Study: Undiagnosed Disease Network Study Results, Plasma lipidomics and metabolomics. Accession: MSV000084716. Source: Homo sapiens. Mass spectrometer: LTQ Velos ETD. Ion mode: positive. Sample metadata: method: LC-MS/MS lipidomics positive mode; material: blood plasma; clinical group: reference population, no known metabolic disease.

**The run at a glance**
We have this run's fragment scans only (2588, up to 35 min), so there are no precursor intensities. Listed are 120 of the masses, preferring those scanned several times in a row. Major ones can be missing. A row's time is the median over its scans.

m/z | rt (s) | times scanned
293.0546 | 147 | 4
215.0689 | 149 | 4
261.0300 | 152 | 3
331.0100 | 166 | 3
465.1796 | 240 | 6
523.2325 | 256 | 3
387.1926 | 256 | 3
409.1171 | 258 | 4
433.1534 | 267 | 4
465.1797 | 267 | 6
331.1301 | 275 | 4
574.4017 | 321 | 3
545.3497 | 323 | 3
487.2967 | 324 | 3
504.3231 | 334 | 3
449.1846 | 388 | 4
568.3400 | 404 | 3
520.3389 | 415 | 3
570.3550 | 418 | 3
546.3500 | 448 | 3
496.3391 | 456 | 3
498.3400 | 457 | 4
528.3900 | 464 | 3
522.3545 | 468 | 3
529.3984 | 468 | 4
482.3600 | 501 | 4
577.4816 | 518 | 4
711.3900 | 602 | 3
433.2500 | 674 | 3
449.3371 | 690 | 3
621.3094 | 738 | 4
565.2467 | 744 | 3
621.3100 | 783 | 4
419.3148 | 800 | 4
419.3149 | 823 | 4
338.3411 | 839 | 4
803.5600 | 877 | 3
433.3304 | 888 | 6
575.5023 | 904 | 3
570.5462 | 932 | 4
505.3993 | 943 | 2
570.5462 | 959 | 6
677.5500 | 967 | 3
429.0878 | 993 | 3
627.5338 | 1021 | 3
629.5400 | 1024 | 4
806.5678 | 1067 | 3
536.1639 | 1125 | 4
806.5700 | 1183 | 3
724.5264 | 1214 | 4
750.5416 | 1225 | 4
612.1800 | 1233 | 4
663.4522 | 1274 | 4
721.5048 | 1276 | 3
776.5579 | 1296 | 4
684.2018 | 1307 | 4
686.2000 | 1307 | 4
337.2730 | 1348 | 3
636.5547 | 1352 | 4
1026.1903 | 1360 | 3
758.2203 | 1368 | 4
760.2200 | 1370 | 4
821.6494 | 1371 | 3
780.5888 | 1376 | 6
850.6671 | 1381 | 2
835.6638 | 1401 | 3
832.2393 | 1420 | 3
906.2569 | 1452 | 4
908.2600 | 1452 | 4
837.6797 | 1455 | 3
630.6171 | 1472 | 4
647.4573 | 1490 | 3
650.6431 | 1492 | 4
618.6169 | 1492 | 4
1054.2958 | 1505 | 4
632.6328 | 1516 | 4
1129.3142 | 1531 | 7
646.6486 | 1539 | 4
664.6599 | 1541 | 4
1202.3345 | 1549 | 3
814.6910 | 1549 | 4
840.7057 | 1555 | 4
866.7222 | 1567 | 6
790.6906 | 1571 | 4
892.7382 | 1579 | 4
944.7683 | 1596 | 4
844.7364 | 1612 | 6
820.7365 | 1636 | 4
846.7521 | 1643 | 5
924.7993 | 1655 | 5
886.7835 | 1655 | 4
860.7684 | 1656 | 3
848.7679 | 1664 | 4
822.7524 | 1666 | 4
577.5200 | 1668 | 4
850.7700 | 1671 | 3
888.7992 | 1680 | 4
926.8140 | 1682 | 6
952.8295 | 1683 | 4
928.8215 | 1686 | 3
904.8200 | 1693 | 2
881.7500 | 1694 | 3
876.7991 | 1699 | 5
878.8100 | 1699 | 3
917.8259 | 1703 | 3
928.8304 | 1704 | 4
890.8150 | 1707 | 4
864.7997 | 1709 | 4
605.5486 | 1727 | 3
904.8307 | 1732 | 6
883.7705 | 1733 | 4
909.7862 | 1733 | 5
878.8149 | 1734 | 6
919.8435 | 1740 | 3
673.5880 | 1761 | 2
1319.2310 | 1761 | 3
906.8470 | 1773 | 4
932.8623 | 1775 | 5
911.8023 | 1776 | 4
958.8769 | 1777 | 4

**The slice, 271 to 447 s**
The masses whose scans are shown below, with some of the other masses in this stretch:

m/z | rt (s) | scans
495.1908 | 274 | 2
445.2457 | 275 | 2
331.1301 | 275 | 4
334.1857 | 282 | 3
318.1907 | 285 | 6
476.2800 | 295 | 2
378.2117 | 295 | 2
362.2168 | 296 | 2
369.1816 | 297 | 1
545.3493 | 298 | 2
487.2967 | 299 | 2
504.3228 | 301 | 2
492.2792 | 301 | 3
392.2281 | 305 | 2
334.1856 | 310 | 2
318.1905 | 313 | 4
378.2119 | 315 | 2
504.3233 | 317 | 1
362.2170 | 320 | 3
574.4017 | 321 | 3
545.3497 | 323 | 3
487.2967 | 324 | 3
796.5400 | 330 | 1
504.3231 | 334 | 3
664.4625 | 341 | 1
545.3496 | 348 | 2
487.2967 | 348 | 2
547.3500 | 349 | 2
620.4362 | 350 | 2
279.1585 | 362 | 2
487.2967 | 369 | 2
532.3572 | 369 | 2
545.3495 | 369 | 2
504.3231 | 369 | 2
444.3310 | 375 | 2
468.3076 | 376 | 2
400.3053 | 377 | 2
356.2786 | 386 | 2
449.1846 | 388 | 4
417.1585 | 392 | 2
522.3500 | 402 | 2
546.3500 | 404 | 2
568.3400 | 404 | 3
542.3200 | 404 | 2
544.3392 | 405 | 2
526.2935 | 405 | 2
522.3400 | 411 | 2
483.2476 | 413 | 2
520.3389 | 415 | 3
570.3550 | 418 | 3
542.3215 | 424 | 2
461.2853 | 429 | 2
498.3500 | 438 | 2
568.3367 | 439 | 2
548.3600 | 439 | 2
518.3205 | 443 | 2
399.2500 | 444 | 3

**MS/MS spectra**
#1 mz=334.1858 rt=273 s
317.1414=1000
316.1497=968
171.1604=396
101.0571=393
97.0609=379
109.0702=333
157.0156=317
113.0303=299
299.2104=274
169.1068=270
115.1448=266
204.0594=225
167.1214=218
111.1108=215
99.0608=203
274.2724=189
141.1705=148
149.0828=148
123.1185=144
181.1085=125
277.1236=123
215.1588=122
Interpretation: The ion is C15H28NO7+. This scan alone may not settle the call. Much of the strong signal is not assigned to this ion.

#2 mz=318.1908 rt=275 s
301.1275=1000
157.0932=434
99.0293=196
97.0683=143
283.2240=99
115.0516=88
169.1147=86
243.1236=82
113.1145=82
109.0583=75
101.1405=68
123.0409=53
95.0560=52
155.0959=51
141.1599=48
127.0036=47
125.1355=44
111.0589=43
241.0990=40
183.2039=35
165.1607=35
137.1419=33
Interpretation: The ion is C15H28NO6+. This scan alone may not settle the call. Much of the strong signal is not assigned to this ion.

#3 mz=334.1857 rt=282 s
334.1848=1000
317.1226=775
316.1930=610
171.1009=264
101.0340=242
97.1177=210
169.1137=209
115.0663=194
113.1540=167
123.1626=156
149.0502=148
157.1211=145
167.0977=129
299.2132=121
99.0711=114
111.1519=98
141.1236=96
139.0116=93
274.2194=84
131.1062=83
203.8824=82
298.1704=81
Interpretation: The ion is C15H28NO7+. This scan alone may not settle the call. Much of the strong signal is not assigned to this ion.

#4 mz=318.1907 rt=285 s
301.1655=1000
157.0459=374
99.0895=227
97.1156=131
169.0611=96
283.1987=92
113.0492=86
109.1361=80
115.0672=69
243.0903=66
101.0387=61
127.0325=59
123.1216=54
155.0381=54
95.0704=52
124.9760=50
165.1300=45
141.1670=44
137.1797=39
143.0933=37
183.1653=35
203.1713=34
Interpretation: The ion is C15H28NO6+. This scan alone may not settle the call.

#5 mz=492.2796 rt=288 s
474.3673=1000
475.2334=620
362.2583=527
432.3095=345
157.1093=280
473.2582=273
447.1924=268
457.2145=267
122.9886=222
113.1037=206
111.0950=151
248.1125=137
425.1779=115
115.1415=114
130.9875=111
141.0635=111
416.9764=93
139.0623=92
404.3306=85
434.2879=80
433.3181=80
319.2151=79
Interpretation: The ion is C23H42NO10+. This scan alone may not settle the call.

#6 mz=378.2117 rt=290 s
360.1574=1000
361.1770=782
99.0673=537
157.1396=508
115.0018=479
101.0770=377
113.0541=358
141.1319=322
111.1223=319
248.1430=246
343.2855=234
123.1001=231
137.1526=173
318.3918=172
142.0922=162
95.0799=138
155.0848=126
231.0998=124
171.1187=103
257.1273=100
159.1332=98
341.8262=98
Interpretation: Ion formula probably C17H32NO8+. This scan alone may not settle the call. Much of the strong signal is not assigned to this ion.

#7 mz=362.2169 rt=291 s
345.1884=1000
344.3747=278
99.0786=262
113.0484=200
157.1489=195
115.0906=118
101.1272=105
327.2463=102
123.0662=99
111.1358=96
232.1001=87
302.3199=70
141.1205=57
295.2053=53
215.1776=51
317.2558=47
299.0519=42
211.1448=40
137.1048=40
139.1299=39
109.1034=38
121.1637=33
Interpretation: The ion is C17H32NO7+. This scan alone may not settle the call.

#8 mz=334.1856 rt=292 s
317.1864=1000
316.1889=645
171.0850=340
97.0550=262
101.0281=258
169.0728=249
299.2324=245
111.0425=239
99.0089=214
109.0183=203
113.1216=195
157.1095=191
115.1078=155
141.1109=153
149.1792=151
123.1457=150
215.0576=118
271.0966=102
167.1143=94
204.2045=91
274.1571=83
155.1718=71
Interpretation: The ion is C15H28NO7+. This scan alone may not settle the call. Much of the strong signal is not assigned to this ion.

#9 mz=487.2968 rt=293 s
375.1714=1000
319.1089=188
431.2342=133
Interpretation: [M+H]+ of C29H43O4P; best candidate, uncertain: CC(C)(C)c1cc2c(c(C(C)(C)C)c1)OP(=O)(O)Oc1c(cc(C(C)(C)C)cc1C(C)(C)C)C2. Confidence 0.54. Class: Organic phosphoric acids and derivatives.
Peak assignments: 319.1089 C17H20O4P+ (loss of C12H24); 375.1714 C21H28O4P+ (loss of C8H16); 431.2342 C25H36O4P+ (loss of C4H8)
Chance of each structure for C29H43O4P [M+H]+: 54% CC(C)(C)c1cc2c(c(C(C)(C)C)c1)OP(=O)(O)Oc1c(cc(C(C)(C)C)cc1C(C)(C)C)C2; 4% CC(C)(C)c1ccc2c(C(C)(C)C)c1Cc1c(C(C)(C)C)ccc(c1C(C)(C)C)OP(=O)(O)O2; 4% COP1(=O)Oc2c(cc(C(C)(C)C)cc2C(C)(C)C)-c2cc(C(C)(C)C)cc(C(C)(C)C)c2O1; 4% CC(C)(C)c1cc2c(c(C(C)(C)C)c1)Cc1c(cc(C(C)(C)C)cc1C(C)(C)C)OP(=O)(O)O2; 34% not listed

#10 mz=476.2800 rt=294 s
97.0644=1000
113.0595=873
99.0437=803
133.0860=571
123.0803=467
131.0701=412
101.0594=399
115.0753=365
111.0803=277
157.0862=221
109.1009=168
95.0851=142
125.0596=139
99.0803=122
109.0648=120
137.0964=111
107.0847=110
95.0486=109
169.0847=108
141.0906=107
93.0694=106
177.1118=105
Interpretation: Small ions: 157.0862 C8H13O3+, 141.0906 C8H13O2+, 137.0964 C9H13O+, 133.0860 C6H13O3+, 131.0701 C6H11O3+, 125.0596 C7H9O2+, 123.0803 C8H11O+, 115.0753 C6H11O2+, 113.0595 C6H9O2+, 111.0803 C7H11O+, 109.1009 C8H13+, 109.0648 C7H9O+, 101.0594 C5H9O2+, 99.0803 C6H11O+, 99.0437 C5H7O2+, 97.0644 C6H9O+, 95.0851 C7H11+, 95.0486 C6H7O+, 93.0694 C7H9+. Commonly read as 133.0860 (polyethylene glycol unit), though other structures fit. Tentative formulas, best first: C30H38NO4+, score 0.20. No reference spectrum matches.

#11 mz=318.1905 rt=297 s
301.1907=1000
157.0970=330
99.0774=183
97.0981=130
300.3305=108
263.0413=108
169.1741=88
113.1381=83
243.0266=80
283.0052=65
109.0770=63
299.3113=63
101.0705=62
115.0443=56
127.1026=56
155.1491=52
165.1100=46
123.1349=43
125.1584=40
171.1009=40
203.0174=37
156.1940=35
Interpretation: The ion is C15H28NO6+. This scan alone may not settle the call.

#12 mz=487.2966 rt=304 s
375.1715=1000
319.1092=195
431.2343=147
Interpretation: [M+H]+ of C29H43O4P; best candidate, uncertain: CC(C)(C)c1cc2c(c(C(C)(C)C)c1)OP(=O)(O)Oc1c(cc(C(C)(C)C)cc1C(C)(C)C)C2. Confidence 0.54. Class: Organic phosphoric acids and derivatives.
Peak assignments: 319.1092 C17H20O4P+ (loss of C12H24); 375.1715 C21H28O4P+ (loss of C8H16); 431.2343 C25H36O4P+ (loss of C4H8)
Chance of each structure for C29H43O4P [M+H]+: 54% CC(C)(C)c1cc2c(c(C(C)(C)C)c1)OP(=O)(O)Oc1c(cc(C(C)(C)C)cc1C(C)(C)C)C2; 4% CC(C)(C)c1ccc2c(C(C)(C)C)c1Cc1c(C(C)(C)C)ccc(c1C(C)(C)C)OP(=O)(O)O2; 4% COP1(=O)Oc2c(cc(C(C)(C)C)cc2C(C)(C)C)-c2cc(C(C)(C)C)cc(C(C)(C)C)c2O1; 4% CC(C)(C)c1cc2c(c(C(C)(C)C)c1)Cc1c(cc(C(C)(C)C)cc1C(C)(C)C)OP(=O)(O)O2; 34% not listed

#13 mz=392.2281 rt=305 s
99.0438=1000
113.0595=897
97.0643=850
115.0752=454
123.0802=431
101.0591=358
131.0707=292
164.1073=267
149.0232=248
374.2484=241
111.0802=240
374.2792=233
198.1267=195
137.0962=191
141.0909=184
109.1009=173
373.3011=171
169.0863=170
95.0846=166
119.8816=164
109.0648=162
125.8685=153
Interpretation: Ion formula probably C18H34NO8+. Confidence 0.64.
Peak assignments: 95.0846 C7H11+; 97.0643 C6H9O+; 99.0438 C5H7O2+; 101.0591 C5H9O2+; 109.0648 C7H9O+; 109.1009 C8H13+; 111.0802 C7H11O+; 113.0595 C6H9O2+; 115.0752 C6H11O2+; 123.0802 C8H11O+; 131.0707 C6H11O3+; 137.0962 C9H13O+; 141.0909 C8H13O2+; 149.0232 C8H5O3+; 164.1073 C10H14NO+; 169.0863 C9H13O3+; 198.1267 C14H16N+

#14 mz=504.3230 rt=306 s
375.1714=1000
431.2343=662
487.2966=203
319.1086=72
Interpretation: This mass peaks at the same time as that of scan 9, and together they fit one molecule, C29H43O4P, as [M+H]+ there and [M+NH4]+ here. So this ion is probably C29H47NO4P+.
Peak assignments: 319.1086 C17H20O4P+ (loss of C12H27N); 375.1714 C21H28O4P+ (loss of C8H19N); 431.2343 C25H36O4P+ (loss of C4H11N); 487.2966 C29H44O4P+ (loss of NH3)
Chance of each structure for C29H43O4P [M+NH4]+: 47% CC(C)(C)c1cc2c(c(C(C)(C)C)c1)OP(=O)(O)Oc1c(cc(C(C)(C)C)cc1C(C)(C)C)C2; 53% not listed

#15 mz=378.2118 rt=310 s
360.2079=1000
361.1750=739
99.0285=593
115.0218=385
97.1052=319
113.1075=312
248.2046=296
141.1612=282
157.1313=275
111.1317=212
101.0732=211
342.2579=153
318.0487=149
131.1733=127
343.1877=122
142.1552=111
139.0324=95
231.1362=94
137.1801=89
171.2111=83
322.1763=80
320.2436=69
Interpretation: Ion formula probably C17H32NO8+. This scan alone may not settle the call.

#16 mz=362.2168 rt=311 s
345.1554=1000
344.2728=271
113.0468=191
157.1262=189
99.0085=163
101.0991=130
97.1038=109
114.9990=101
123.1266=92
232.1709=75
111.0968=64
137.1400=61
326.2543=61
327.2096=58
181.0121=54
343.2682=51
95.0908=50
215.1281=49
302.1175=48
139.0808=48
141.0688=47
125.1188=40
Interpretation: The ion is C17H32NO7+. This scan alone may not settle the call. Much of the strong signal is not assigned to this ion.

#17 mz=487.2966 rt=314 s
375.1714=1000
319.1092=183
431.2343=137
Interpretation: [M+H]+ of C29H43O4P; best candidate, uncertain: CC(C)(C)c1cc2c(c(C(C)(C)C)c1)OP(=O)(O)Oc1c(cc(C(C)(C)C)cc1C(C)(C)C)C2. Confidence 0.54. Class: Organic phosphoric acids and derivatives.
Peak assignments: 319.1092 C17H20O4P+ (loss of C12H24); 375.1714 C21H28O4P+ (loss of C8H16); 431.2343 C25H36O4P+ (loss of C4H8)
Chance of each structure for C29H43O4P [M+H]+: 54% CC(C)(C)c1cc2c(c(C(C)(C)C)c1)OP(=O)(O)Oc1c(cc(C(C)(C)C)cc1C(C)(C)C)C2; 4% CC(C)(C)c1ccc2c(C(C)(C)C)c1Cc1c(C(C)(C)C)ccc(c1C(C)(C)C)OP(=O)(O)O2; 4% COP1(=O)Oc2c(cc(C(C)(C)C)cc2C(C)(C)C)-c2cc(C(C)(C)C)cc(C(C)(C)C)c2O1; 4% CC(C)(C)c1cc2c(c(C(C)(C)C)c1)Cc1c(cc(C(C)(C)C)cc1C(C)(C)C)OP(=O)(O)O2; 34% not listed

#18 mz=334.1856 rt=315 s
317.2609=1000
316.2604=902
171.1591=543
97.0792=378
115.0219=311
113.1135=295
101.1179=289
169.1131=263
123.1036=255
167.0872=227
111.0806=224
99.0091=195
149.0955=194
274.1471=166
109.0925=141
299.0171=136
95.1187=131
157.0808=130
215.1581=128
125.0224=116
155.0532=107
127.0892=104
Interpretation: The ion is C15H28NO7+. This scan alone may not settle the call. Much of the strong signal is not assigned to this ion.

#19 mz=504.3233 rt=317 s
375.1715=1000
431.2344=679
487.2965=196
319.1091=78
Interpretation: Ion formula probably C29H47NO4P+. Confidence 0.59.
Peak assignments: 319.1091 C17H20O4P+ (loss of C12H27N); 375.1715 C21H28O4P+ (loss of C8H19N); 431.2344 C25H36O4P+ (loss of C4H11N); 487.2965 C29H44O4P+ (loss of NH3)
Chance of each structure for C29H43O4P [M+NH4]+: 47% CC(C)(C)c1cc2c(c(C(C)(C)C)c1)OP(=O)(O)Oc1c(cc(C(C)(C)C)cc1C(C)(C)C)C2; 53% not listed

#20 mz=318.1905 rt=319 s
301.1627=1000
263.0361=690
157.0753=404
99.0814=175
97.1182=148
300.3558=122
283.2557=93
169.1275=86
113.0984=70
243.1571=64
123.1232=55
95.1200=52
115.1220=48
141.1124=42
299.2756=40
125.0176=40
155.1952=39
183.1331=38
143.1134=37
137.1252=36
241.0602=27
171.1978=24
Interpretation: The ion is C15H28NO6+. This scan alone may not settle the call.

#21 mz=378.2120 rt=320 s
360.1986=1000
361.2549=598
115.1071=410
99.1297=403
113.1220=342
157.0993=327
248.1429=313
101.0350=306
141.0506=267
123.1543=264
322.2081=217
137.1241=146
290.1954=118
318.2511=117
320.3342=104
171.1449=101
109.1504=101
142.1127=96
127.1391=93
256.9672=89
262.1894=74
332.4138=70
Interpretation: Ion formula probably C17H32NO8+. This scan alone may not settle the call. Much of the strong signal is not assigned to this ion.

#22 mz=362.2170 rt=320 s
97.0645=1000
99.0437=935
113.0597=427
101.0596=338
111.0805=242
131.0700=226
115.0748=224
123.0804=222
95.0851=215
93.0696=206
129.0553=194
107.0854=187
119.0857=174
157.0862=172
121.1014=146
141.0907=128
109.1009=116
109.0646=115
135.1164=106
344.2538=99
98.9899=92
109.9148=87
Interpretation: Ion C17H32NO7+, likely [M+NH4]+ of C17H28O7; structure open. Confidence 0.78.
Peak assignments: 93.0696 C7H9+; 95.0851 C7H11+; 97.0645 C6H9O+; 99.0437 C5H7O2+; 101.0596 C5H9O2+; 107.0854 C8H11+; 109.0646 C7H9O+; 109.1009 C8H13+; 111.0805 C7H11O+; 113.0597 C6H9O2+; 115.0748 C6H11O2+; 119.0857 C9H11+; 121.1014 C9H13+; 123.0804 C8H11O+; 129.0553 C6H9O3+; 131.0700 C6H11O3+; 135.1164 C10H15+; 141.0907 C8H13O2+; 157.0862 C8H13O3+

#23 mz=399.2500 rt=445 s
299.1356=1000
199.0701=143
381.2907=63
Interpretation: The ion is C18H40O7P+. This scan alone may not settle the call. Much of the strong signal is not assigned to this ion.

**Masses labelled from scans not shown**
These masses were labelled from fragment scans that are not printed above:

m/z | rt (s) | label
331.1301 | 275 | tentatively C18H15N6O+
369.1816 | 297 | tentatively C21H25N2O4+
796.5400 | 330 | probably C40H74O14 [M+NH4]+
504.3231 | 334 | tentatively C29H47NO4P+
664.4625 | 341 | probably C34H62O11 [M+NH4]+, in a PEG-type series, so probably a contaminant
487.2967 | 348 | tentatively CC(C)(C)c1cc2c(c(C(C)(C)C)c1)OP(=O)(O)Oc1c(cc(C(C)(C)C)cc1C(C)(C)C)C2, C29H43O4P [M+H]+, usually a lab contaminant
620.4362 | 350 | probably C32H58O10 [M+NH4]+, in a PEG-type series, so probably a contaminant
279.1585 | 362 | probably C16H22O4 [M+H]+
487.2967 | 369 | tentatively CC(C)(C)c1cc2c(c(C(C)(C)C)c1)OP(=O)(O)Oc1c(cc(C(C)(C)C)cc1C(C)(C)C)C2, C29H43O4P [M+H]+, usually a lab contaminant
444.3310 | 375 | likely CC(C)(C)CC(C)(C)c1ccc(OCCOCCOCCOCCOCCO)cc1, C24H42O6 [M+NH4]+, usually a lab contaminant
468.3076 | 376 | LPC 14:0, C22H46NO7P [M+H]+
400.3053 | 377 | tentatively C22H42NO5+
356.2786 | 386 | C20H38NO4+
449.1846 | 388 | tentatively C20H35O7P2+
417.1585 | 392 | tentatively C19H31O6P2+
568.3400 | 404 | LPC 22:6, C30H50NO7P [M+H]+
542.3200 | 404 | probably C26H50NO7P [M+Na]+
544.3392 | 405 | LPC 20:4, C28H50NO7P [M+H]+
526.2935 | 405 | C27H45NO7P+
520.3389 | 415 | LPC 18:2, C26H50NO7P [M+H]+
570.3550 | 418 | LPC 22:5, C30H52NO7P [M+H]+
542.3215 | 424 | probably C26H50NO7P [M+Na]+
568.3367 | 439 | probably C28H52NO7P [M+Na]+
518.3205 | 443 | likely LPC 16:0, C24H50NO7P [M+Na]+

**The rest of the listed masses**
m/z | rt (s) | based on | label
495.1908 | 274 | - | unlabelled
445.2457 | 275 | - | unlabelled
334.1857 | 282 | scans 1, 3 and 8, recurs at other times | probably C15H28NO7+ (the spectrum may be mixed) (perhaps background, or a peak's tail)
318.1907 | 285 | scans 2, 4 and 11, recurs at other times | probably C15H28NO6+ (the spectrum may be mixed) (perhaps background, or a peak's tail)
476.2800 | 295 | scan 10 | unlabelled
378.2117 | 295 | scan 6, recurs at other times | tentatively C17H32NO8+ (the spectrum may be mixed) (perhaps background, or a peak's tail)
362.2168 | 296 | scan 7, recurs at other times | probably C17H32NO7+ (perhaps background, or a peak's tail)
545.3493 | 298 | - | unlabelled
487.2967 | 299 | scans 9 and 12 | tentatively CC(C)(C)c1cc2c(c(C(C)(C)C)c1)OP(=O)(O)Oc1c(cc(C(C)(C)C)cc1C(C)(C)C)C2, C29H43O4P [M+H]+, usually a lab contaminant
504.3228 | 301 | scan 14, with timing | probably [M+NH4]+ of the molecule that gives 487.2967 (C29H43O4P), usually a lab contaminant
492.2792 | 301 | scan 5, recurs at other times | probably C23H42NO10+ (perhaps background, or a peak's tail)
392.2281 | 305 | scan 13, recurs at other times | tentatively C18H34NO8+ (perhaps background, or a peak's tail)
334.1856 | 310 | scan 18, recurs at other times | probably C15H28NO7+ (the spectrum may be mixed) (perhaps background, or a peak's tail)
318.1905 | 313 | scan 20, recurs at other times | probably C15H28NO6+ (perhaps background, or a peak's tail)
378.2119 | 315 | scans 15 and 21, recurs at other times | tentatively C17H32NO8+ (perhaps background, or a peak's tail)
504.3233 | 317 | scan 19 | tentatively C29H47NO4P+
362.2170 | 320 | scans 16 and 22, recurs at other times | probably C17H28O7 [M+NH4]+ (perhaps background, or a peak's tail)
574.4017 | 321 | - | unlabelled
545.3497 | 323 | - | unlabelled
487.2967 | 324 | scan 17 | tentatively CC(C)(C)c1cc2c(c(C(C)(C)C)c1)OP(=O)(O)Oc1c(cc(C(C)(C)C)cc1C(C)(C)C)C2, C29H43O4P [M+H]+, usually a lab contaminant
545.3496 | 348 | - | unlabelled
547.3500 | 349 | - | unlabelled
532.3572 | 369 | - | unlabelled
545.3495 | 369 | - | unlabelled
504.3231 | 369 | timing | probably [M+NH4]+ of the molecule that gives 487.2967 (C29H43O4P), usually a lab contaminant
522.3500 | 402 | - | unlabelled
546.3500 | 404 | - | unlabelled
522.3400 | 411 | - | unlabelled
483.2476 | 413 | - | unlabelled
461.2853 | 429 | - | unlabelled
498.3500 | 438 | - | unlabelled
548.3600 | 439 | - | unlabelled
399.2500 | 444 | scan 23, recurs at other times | probably C18H40O7P+ (the spectrum may be mixed) (perhaps background, or a peak's tail)

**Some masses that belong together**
- At 299 s, 2 masses probably come from one molecule, tentatively CC(C)(C)c1cc2c(c(C(C)(C)C)c1)OP(=O)(O)Oc1c(cc(C(C)(C)C)cc1C(C)(C)C)C2 (C29H43O4P), usually a lab contaminant: 487.2967 [M+H]+ and 504.3228 [M+NH4]+.
- At 369 s, 2 masses probably come from one molecule, tentatively CC(C)(C)c1cc2c(c(C(C)(C)C)c1)OP(=O)(O)Oc1c(cc(C(C)(C)C)cc1C(C)(C)C)C2 (C29H43O4P), usually a lab contaminant: 487.2967 [M+H]+ and 504.3231 [M+NH4]+.